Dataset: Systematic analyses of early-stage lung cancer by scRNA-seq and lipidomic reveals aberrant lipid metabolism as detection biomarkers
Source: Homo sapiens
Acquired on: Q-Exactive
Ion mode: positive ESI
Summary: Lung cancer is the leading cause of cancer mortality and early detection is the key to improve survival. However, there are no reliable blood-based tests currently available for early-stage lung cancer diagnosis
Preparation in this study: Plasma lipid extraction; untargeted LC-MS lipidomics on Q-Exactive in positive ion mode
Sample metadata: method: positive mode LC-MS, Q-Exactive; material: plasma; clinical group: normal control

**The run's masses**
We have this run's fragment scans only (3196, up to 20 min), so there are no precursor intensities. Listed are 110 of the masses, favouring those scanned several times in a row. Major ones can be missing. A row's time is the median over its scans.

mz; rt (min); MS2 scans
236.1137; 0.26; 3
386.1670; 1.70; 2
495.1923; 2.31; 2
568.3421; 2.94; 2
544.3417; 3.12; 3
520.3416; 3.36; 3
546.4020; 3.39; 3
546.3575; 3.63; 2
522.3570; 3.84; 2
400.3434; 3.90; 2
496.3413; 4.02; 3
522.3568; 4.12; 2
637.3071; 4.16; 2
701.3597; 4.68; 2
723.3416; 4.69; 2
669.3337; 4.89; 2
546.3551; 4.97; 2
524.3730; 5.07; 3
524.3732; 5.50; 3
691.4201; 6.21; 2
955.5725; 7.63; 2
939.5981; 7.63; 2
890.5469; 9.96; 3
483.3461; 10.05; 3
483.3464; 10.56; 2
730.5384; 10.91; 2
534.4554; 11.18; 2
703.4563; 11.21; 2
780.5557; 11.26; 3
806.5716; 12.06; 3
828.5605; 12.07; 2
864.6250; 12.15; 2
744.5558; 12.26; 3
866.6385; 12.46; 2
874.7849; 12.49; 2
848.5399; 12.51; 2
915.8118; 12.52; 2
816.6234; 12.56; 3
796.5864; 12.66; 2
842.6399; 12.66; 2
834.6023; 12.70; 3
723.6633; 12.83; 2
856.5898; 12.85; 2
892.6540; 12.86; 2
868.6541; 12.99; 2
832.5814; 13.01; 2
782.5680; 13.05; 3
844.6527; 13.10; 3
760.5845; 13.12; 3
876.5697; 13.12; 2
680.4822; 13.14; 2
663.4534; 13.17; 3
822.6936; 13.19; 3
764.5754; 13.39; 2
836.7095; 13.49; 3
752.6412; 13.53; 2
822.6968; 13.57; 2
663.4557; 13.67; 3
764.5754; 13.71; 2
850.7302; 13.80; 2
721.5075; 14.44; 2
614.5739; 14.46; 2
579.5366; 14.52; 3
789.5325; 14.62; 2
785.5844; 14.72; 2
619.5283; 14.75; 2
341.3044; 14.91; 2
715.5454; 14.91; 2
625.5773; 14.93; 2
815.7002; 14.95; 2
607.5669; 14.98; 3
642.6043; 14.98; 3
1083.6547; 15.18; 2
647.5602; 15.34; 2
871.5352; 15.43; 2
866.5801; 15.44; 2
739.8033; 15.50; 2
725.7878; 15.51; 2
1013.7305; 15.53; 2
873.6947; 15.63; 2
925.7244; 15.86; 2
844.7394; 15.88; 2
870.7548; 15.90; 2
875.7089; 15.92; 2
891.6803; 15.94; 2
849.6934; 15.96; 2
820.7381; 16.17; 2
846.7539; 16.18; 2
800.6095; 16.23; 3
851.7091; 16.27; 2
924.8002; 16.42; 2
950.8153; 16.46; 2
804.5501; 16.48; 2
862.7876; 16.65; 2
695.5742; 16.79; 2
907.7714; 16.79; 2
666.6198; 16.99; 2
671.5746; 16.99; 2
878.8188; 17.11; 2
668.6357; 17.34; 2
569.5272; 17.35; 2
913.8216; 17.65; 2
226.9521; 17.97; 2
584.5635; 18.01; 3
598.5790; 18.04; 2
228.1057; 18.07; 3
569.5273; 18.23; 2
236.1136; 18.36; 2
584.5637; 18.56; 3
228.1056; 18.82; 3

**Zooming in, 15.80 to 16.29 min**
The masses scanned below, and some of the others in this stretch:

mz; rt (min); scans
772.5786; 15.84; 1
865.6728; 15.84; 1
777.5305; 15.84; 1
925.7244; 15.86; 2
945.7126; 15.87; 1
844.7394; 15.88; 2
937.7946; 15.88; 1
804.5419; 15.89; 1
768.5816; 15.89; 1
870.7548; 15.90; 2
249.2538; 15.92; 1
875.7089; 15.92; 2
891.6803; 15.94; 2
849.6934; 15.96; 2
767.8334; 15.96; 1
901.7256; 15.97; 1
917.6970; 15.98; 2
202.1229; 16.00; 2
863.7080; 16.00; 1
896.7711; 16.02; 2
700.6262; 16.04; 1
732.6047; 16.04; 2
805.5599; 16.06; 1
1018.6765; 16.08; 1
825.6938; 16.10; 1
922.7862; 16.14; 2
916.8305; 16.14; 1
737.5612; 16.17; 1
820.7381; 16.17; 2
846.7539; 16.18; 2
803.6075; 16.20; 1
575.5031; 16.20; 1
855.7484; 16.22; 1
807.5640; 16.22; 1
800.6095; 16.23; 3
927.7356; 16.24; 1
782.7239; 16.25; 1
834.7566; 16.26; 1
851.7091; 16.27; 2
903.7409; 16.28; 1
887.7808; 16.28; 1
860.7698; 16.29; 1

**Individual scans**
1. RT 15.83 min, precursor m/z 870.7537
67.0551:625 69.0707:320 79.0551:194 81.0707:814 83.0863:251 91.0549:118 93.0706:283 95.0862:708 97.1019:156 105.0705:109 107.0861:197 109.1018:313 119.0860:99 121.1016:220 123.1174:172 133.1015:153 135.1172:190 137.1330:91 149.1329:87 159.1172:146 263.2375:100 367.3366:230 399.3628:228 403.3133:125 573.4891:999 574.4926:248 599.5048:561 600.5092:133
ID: Lipid: TG 52:5 (C55H96O6, [M+NH4]+). Only the total of carbons and double bonds is known.
Peak assignments:
m/z 599.5048 C39H67O4+
m/z 573.4891 C37H65O4+
m/z 399.3628 C28H47O+
m/z 367.3366 C27H43+
m/z 263.2375 C18H31O+
m/z 159.1172 C12H15+
m/z 149.1329 C11H17+
m/z 137.1330 C10H17+
m/z 135.1172 C10H15+
m/z 133.1015 C10H13+
m/z 123.1174 C9H15+
m/z 121.1016 C9H13+
m/z 119.0860 C9H11+
m/z 109.1018 C8H13+
m/z 107.0861 C8H11+
m/z 105.0705 C8H9+
m/z 97.1019 C7H13+
m/z 95.0862 C7H11+
m/z 93.0706 C7H9+
m/z 91.0549 C7H7+
m/z 83.0863 C6H11+
m/z 81.0707 C6H9+
m/z 79.0551 C6H7+
m/z 69.0707 C5H9+
m/z 67.0551 C5H7+

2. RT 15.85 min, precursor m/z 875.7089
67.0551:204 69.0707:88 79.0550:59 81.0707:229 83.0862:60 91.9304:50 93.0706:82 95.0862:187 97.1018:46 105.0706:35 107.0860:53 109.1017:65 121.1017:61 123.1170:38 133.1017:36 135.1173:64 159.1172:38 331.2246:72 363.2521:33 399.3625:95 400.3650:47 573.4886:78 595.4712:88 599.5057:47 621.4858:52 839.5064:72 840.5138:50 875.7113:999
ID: Elutes with scan 1, and together they fit one molecule, C55H96O6, as [M+NH4]+ there and [M+Na]+ here. The ion is then C55H96NaO6+.
Peak assignments:
m/z 875.7113 C55H96NaO6+ precursor
m/z 621.4858 C39H66NaO4+
m/z 595.4712 C37H64NaO4+
m/z 363.2521 C20H36NaO4+
m/z 331.2246 C19H32NaO3+
m/z 159.1172 C12H15+
m/z 135.1173 C10H15+
m/z 133.1017 C10H13+
m/z 123.1170 C9H15+
m/z 121.1017 C9H13+
m/z 109.1017 C8H13+
m/z 107.0860 C8H11+
m/z 105.0706 C8H9+
m/z 97.1018 C7H13+
m/z 95.0862 C7H11+
m/z 93.0706 C7H9+
m/z 83.0862 C6H11+
m/z 81.0707 C6H9+
m/z 79.0550 C6H7+
m/z 69.0707 C5H9+
m/z 67.0551 C5H7+

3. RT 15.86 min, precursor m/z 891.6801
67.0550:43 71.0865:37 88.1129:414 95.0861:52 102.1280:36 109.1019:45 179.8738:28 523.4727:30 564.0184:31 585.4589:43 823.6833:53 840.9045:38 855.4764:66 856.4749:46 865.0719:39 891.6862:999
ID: Small ions: 109.1019 C8H13+, 102.1280 C6H16N+, 95.0861 C7H11+, 88.1129 C5H14N+, 71.0865 C5H11+, 67.0550 C5H7+.

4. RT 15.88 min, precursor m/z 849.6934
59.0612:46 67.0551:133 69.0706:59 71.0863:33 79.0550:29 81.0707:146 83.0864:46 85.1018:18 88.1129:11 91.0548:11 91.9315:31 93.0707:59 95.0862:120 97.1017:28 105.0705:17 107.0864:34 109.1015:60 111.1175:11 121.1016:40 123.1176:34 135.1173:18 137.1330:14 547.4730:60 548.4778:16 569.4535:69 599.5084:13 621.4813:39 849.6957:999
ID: Best ion formula, uncertain: C53H94NaO6+.
Peak assignments:
m/z 849.6957 C53H94NaO6+ precursor
m/z 599.5084 C39H67O4+
m/z 137.1330 C10H17+
m/z 135.1173 C10H15+
m/z 123.1176 C9H15+
m/z 121.1016 C9H13+
m/z 111.1175 C8H15+
m/z 109.1015 C8H13+
m/z 107.0864 C8H11+
m/z 105.0705 C8H9+
m/z 97.1017 C7H13+
m/z 95.0862 C7H11+
m/z 93.0707 C7H9+
m/z 91.0548 C7H7+
m/z 85.1018 C6H13+
m/z 83.0864 C6H11+
m/z 81.0707 C6H9+
m/z 79.0550 C6H7+
m/z 71.0863 C5H11+
m/z 69.0706 C5H9+
m/z 67.0551 C5H7+

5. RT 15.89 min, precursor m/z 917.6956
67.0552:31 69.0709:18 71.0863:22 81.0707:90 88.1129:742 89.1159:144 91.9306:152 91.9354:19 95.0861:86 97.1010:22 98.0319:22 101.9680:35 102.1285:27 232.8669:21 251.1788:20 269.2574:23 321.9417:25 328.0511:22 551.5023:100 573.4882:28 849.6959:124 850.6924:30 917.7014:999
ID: Small ions: 95.0861 C7H11+, 88.1129 C5H14N+, 81.0707 C6H9+.

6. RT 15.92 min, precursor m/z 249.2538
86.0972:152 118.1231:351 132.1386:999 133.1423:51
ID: Small ions: 132.1386 C7H18NO+, 118.1231 C6H16NO+.

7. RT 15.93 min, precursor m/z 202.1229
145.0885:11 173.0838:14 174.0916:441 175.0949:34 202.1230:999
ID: Tentatively 6-ethoxy-2,4-dimethylquinoline, CCOc1ccc2nc(C)cc(C)c2c1 (C13H15NO, [M+H]+). (p = 0.67).
Ranked candidates for C13H15NO [M+H]+:
6-ethoxy-2,4-dimethylquinoline, CCOc1ccc2nc(C)cc(C)c2c1, p=0.67
none of these, p=0.33
Peak assignments:
m/z 202.1230 C13H16NO+ precursor
m/z 174.0916 C11H12NO+ (loss of C2H4)

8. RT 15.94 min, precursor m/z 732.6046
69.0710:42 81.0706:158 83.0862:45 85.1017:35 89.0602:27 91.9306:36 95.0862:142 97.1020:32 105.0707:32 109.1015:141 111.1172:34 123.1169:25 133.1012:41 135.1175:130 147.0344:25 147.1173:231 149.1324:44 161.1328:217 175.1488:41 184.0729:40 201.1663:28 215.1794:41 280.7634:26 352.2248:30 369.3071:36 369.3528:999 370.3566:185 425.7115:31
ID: Small ions: 161.1328 C12H17+, 147.1173 C11H15+, 135.1175 C10H15+, 109.1015 C8H13+, 95.0862 C7H11+, 81.0706 C6H9+.

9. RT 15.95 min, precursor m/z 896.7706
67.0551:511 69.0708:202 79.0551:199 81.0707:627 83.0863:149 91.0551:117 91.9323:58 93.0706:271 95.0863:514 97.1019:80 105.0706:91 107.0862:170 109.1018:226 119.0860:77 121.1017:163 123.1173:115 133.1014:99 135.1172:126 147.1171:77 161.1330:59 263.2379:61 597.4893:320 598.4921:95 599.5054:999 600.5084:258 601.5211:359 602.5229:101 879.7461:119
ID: triacylglycerol; TG 54:6; C57H98O6; [M+NH4]+.
Peak assignments:
m/z 879.7461 C57H99O6+ (loss of NH3)
m/z 601.5211 C39H69O4+
m/z 599.5054 C39H67O4+
m/z 597.4893 C39H65O4+
m/z 263.2379 C18H31O+
m/z 161.1330 C12H17+
m/z 147.1171 C11H15+
m/z 135.1172 C10H15+
m/z 133.1014 C10H13+
m/z 123.1173 C9H15+
m/z 121.1017 C9H13+
m/z 119.0860 C9H11+
m/z 109.1018 C8H13+
m/z 107.0862 C8H11+
m/z 105.0706 C8H9+
m/z 97.1019 C7H13+
m/z 95.0863 C7H11+
m/z 93.0706 C7H9+
m/z 91.0551 C7H7+
m/z 83.0863 C6H11+
m/z 81.0707 C6H9+
m/z 79.0551 C6H7+
m/z 69.0708 C5H9+
m/z 67.0551 C5H7+

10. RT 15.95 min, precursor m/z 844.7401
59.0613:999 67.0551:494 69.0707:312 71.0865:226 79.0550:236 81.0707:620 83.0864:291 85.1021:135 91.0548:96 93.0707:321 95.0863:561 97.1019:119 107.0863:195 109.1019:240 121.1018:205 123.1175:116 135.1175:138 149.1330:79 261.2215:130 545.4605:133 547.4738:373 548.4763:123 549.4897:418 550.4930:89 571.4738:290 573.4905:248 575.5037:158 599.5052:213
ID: Level 3: TG 50:4 | C53H94O6 | [M+NH4]+. Sum composition; the individual chains are not resolved.
Peak assignments:
m/z 599.5052 C39H67O4+
m/z 575.5037 C37H67O4+
m/z 573.4905 C37H65O4+
m/z 571.4738 C37H63O4+
m/z 549.4897 C35H65O4+
m/z 547.4738 C35H63O4+
m/z 545.4605 C35H61O4+
m/z 261.2215 C18H29O+
m/z 149.1330 C11H17+
m/z 135.1175 C10H15+
m/z 123.1175 C9H15+
m/z 121.1018 C9H13+
m/z 109.1019 C8H13+
m/z 107.0863 C8H11+
m/z 97.1019 C7H13+
m/z 95.0863 C7H11+
m/z 93.0707 C7H9+
m/z 91.0548 C7H7+
m/z 85.1021 C6H13+
m/z 83.0864 C6H11+
m/z 81.0707 C6H9+
m/z 79.0550 C6H7+
m/z 71.0865 C5H11+
m/z 69.0707 C5H9+
m/z 67.0551 C5H7+

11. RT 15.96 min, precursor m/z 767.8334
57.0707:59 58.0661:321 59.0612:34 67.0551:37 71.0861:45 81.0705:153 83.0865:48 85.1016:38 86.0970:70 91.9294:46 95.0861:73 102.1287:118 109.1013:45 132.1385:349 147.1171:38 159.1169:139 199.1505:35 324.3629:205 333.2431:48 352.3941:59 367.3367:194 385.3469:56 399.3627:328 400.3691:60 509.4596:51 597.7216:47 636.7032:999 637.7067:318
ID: Small ions: 159.1169 C12H15+, 132.1385 C7H18NO+, 102.1287 C6H16N+, 95.0861 C7H11+, 86.0970 C5H12N+, 81.0705 C6H9+, 58.0661 C3H8N+, 57.0707 C4H9+.

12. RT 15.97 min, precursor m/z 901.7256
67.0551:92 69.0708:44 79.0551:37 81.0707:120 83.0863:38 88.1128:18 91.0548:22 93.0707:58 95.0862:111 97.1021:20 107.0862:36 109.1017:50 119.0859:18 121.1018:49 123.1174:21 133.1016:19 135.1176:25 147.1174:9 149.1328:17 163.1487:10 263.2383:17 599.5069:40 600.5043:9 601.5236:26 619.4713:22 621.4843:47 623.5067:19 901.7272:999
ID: Appears at about the same time as scan 9, and together they fit one molecule, C57H98O6, as [M+NH4]+ there and [M+Na]+ here. That would make the ion C57H98NaO6+.
Peak assignments:
m/z 901.7272 C57H98NaO6+ precursor
m/z 619.4713 C39H64NaO4+
m/z 601.5236 C39H69O4+
m/z 263.2383 C18H31O+
m/z 163.1487 C12H19+
m/z 149.1328 C11H17+
m/z 147.1174 C11H15+
m/z 135.1176 C10H15+
m/z 133.1016 C10H13+
m/z 123.1174 C9H15+
m/z 121.1018 C9H13+
m/z 119.0859 C9H11+
m/z 109.1017 C8H13+
m/z 107.0862 C8H11+
m/z 97.1021 C7H13+
m/z 95.0862 C7H11+
m/z 93.0707 C7H9+
m/z 91.0548 C7H7+
m/z 83.0863 C6H11+
m/z 81.0707 C6H9+
m/z 79.0551 C6H7+
m/z 69.0708 C5H9+
m/z 67.0551 C5H7+

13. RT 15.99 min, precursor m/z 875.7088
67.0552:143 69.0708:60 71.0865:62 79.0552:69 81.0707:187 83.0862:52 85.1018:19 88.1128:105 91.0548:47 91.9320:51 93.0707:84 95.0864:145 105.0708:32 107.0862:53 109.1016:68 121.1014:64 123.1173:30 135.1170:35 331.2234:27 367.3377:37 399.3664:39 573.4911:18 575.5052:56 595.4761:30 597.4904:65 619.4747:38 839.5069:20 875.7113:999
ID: Elutes with scan 1, and together they fit one molecule, C55H96O6, as [M+NH4]+ there and [M+Na]+ here. That would make the ion C55H96NaO6+.
Peak assignments:
m/z 875.7113 C55H96NaO6+ precursor
m/z 619.4747 C39H64NaO4+
m/z 399.3664 C28H47O+
m/z 367.3377 C27H43+
m/z 135.1170 C10H15+
m/z 123.1173 C9H15+
m/z 121.1014 C9H13+
m/z 109.1016 C8H13+
m/z 107.0862 C8H11+
m/z 105.0708 C8H9+
m/z 95.0864 C7H11+
m/z 93.0707 C7H9+
m/z 91.0548 C7H7+
m/z 85.1018 C6H13+
m/z 83.0862 C6H11+
m/z 81.0707 C6H9+
m/z 79.0552 C6H7+
m/z 71.0865 C5H11+
m/z 69.0708 C5H9+
m/z 67.0552 C5H7+

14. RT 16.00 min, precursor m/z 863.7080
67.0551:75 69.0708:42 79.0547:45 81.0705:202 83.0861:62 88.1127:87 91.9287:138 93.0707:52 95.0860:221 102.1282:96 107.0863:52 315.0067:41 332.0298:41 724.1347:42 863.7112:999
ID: Best ion formula, uncertain: C54H96NaO6+.
Peak assignments:
m/z 863.7112 C54H96NaO6+ precursor
m/z 107.0863 C8H11+
m/z 95.0860 C7H11+
m/z 93.0707 C7H9+
m/z 83.0861 C6H11+
m/z 81.0705 C6H9+
m/z 79.0547 C6H7+
m/z 69.0708 C5H9+
m/z 67.0551 C5H7+

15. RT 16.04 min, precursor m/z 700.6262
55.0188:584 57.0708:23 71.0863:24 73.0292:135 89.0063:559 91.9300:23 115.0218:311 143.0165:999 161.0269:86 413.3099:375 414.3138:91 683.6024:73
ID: Best ion formula, uncertain: C42H86NO4S+. (p = 0.58).
Ranked candidates for C42H82O4S [M+NH4]+:
CC(C)CCCCCCCCCCCCCCCOC(=O)CCSCCC(=O)OCCCCCCCCCCCCCCCC(C)C, p=0.20
octadecyl 3-(3-octadecoxy-3-oxopropyl)sulfanylpropanoate, CCCCCCCCCCCCCCCCCCOC(=O)CCSCCC(=O)OCCCCCCCCCCCCCCCCCC, p=0.11
CCCCCCCCC(CCCCCCCC)COC(=O)CCSCCC(=O)OCC(CCCCCCCC)CCCCCCCC, p=0.07
none of these, p=0.62
Peak assignments:
m/z 683.6024 C42H83O4S+ (loss of NH3)
m/z 143.0165 C6H7O2S+
m/z 115.0218 C5H7OS+
m/z 89.0063 C3H5OS+
m/z 73.0292 C3H5O2+
m/z 55.0188 C3H3O+

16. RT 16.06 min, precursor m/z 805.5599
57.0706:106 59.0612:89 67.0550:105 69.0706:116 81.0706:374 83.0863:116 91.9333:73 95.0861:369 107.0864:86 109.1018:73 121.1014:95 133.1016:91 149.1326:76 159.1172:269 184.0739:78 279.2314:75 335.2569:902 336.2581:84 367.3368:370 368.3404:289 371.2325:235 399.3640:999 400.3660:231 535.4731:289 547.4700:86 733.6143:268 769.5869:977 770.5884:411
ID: Losses from the precursor: HCl to 769.5869. Small ions: 159.1172 C12H15+, 149.1326 C11H17+, 133.1016 C10H13+, 121.1014 C9H13+, 109.1018 C8H13+, 107.0864 C8H11+, 95.0861 C7H11+, 83.0863 C6H11+, 81.0706 C6H9+, 69.0706 C5H9+, 67.0550 C5H7+, 59.0612 C2H7N2+, 57.0706 C4H9+.

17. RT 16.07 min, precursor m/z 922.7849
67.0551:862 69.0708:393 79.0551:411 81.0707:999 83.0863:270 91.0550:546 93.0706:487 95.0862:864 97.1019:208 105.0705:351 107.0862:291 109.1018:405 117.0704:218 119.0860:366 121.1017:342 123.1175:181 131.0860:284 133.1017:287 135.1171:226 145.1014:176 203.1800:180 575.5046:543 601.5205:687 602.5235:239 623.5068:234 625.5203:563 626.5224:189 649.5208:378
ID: Lipid: TG 56:7 (C59H100O6, [M+NH4]+).
Peak assignments:
m/z 649.5208 C43H69O4+
m/z 625.5203 C41H69O4+
m/z 623.5068 C41H67O4+
m/z 601.5205 C39H69O4+
m/z 575.5046 C37H67O4+
m/z 203.1800 C15H23+
m/z 145.1014 C11H13+
m/z 135.1171 C10H15+
m/z 133.1017 C10H13+
m/z 131.0860 C10H11+
m/z 123.1175 C9H15+
m/z 121.1017 C9H13+
m/z 119.0860 C9H11+
m/z 117.0704 C9H9+
m/z 109.1018 C8H13+
m/z 107.0862 C8H11+
m/z 105.0705 C8H9+
m/z 97.1019 C7H13+
m/z 95.0862 C7H11+
m/z 93.0706 C7H9+
m/z 91.0550 C7H7+
m/z 83.0863 C6H11+
m/z 81.0707 C6H9+
m/z 79.0551 C6H7+
m/z 69.0708 C5H9+
m/z 67.0551 C5H7+

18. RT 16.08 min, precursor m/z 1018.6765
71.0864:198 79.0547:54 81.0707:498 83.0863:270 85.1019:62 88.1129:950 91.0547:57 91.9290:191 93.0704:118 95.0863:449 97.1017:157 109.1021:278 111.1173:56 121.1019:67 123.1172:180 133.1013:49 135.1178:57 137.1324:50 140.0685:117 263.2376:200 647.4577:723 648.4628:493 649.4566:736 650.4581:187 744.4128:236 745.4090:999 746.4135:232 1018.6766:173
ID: Small ions: 135.1178 C10H15+, 123.1172 C9H15+, 121.1019 C9H13+, 111.1173 C8H15+, 109.1021 C8H13+, 97.1017 C7H13+, 95.0863 C7H11+, 93.0704 C7H9+, 91.0547 C7H7+, 88.1129 C5H14N+, 85.1019 C6H13+, 83.0863 C6H11+, 81.0707 C6H9+, 79.0547 C6H7+, 71.0864 C5H11+.

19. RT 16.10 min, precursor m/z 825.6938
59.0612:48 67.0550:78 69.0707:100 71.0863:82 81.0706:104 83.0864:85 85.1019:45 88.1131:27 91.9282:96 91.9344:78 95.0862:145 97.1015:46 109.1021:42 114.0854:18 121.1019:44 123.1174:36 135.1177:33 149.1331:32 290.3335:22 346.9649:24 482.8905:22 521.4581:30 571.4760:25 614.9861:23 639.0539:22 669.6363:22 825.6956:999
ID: Best ion formula, uncertain: C51H94NaO6+.
Peak assignments:
m/z 825.6956 C51H94NaO6+ precursor
m/z 669.6363 C49H81+
m/z 149.1331 C11H17+
m/z 135.1177 C10H15+
m/z 123.1174 C9H15+
m/z 121.1019 C9H13+
m/z 109.1021 C8H13+
m/z 97.1015 C7H13+
m/z 95.0862 C7H11+
m/z 85.1019 C6H13+
m/z 83.0864 C6H11+
m/z 81.0706 C6H9+
m/z 71.0863 C5H11+
m/z 69.0707 C5H9+
m/z 67.0550 C5H7+

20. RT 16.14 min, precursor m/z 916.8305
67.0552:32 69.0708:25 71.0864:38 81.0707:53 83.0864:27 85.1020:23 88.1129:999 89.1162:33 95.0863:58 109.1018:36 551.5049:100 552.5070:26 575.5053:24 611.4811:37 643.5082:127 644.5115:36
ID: Small ions: 95.0863 C7H11+, 88.1129 C5H14N+, 81.0707 C6H9+.

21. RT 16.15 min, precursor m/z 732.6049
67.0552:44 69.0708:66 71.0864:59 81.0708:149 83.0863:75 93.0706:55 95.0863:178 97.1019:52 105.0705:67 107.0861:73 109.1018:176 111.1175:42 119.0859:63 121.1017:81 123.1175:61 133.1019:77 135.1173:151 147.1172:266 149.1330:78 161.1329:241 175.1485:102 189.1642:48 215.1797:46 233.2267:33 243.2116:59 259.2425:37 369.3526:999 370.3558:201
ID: Small ions: 161.1329 C12H17+, 149.1330 C11H17+, 147.1172 C11H15+, 135.1173 C10H15+, 133.1019 C10H13+, 123.1175 C9H15+, 121.1017 C9H13+, 119.0859 C9H11+, 109.1018 C8H13+, 107.0861 C8H11+, 105.0705 C8H9+, 97.1019 C7H13+, 95.0863 C7H11+, 93.0706 C7H9+, 83.0863 C6H11+, 81.0708 C6H9+, 71.0864 C5H11+, 69.0708 C5H9+.

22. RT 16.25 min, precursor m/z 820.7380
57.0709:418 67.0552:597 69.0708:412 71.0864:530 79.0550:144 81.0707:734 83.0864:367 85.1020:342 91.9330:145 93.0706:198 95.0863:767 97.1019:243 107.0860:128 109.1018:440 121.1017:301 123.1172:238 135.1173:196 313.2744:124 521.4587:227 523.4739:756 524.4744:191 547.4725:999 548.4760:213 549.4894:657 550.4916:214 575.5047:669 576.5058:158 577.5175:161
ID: [M+NH4]+ of TG 48:2, C51H94O6 (rule-based lipid annotation).
Peak assignments:
m/z 575.5047 C37H67O4+
m/z 549.4894 C35H65O4+
m/z 547.4725 C35H63O4+
m/z 523.4739 C33H63O4+
m/z 521.4587 C33H61O4+
m/z 313.2744 C19H37O3+
m/z 135.1173 C10H15+
m/z 123.1172 C9H15+
m/z 121.1017 C9H13+
m/z 109.1018 C8H13+
m/z 107.0860 C8H11+
m/z 97.1019 C7H13+
m/z 95.0863 C7H11+
m/z 93.0706 C7H9+
m/z 85.1020 C6H13+
m/z 83.0864 C6H11+
m/z 81.0707 C6H9+
m/z 79.0550 C6H7+
m/z 71.0864 C5H11+
m/z 69.0708 C5H9+
m/z 67.0552 C5H7+
m/z 57.0709 C4H9+

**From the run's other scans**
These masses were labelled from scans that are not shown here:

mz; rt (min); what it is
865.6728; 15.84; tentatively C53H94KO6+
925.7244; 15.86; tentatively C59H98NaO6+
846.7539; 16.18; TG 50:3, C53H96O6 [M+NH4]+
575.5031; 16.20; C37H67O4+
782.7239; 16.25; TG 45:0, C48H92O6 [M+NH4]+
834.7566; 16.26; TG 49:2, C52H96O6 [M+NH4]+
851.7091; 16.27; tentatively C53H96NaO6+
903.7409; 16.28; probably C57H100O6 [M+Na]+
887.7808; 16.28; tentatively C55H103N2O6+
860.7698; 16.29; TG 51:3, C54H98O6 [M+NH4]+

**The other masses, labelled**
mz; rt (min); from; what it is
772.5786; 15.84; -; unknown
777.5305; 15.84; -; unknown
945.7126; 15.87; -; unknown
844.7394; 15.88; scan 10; TG 50:4, C53H94O6 [M+NH4]+
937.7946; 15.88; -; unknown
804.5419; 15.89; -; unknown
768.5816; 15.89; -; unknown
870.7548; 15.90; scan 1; TG 52:5, C55H96O6 [M+NH4]+
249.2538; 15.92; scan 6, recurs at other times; unknown (perhaps background, or a peak's tail)
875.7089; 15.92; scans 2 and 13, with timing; probably [M+Na]+ of the molecule that gives 870.7548 (TG 52:5)
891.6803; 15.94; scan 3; unknown
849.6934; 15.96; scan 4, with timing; probably [M+Na]+ of the molecule that gives 844.7394 (TG 50:4)
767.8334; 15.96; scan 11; unknown
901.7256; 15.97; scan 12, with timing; probably [M+Na]+ of the molecule that gives 896.7711 (TG 54:6)
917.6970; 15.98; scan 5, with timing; probably [M+K]+ of the molecule that gives 896.7711 (TG 54:6)
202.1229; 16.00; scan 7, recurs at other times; tentatively 6-ethoxy-2,4-dimethylquinoline, C13H15NO [M+H]+ (perhaps background, or a peak's tail)
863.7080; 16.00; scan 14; tentatively C54H96NaO6+
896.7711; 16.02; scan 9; TG 54:6, C57H98O6 [M+NH4]+
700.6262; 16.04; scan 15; tentatively C42H86NO4S+
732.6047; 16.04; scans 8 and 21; unknown
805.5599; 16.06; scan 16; unknown
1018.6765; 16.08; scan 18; unknown
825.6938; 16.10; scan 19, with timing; probably [M+Na]+ of the molecule that gives 820.7381 (TG 48:2)
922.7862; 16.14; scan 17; TG 56:7, C59H100O6 [M+NH4]+
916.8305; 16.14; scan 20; unknown
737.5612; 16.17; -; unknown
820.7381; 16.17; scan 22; TG 48:2, C51H94O6 [M+NH4]+
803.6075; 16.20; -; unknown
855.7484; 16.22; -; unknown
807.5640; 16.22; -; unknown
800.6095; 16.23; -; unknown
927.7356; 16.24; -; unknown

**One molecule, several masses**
- At 15.88 min, 2 masses probably come from one molecule, TG 50:4 (C53H94O6): 844.7394 [M+NH4]+ and 849.6934 [M+Na]+.
- At 15.90 min, 2 masses probably come from one molecule, TG 52:5 (C55H96O6): 870.7548 [M+NH4]+ and 875.7089 [M+Na]+.
- At 16.02 min, 3 masses probably come from one molecule, TG 54:6 (C57H98O6): 896.7711 [M+NH4]+, 901.7256 [M+Na]+ and 917.6970 [M+K]+.
- At 16.17 min, 2 masses probably come from one molecule, TG 48:2 (C51H94O6): 820.7381 [M+NH4]+ and 825.6938 [M+Na]+.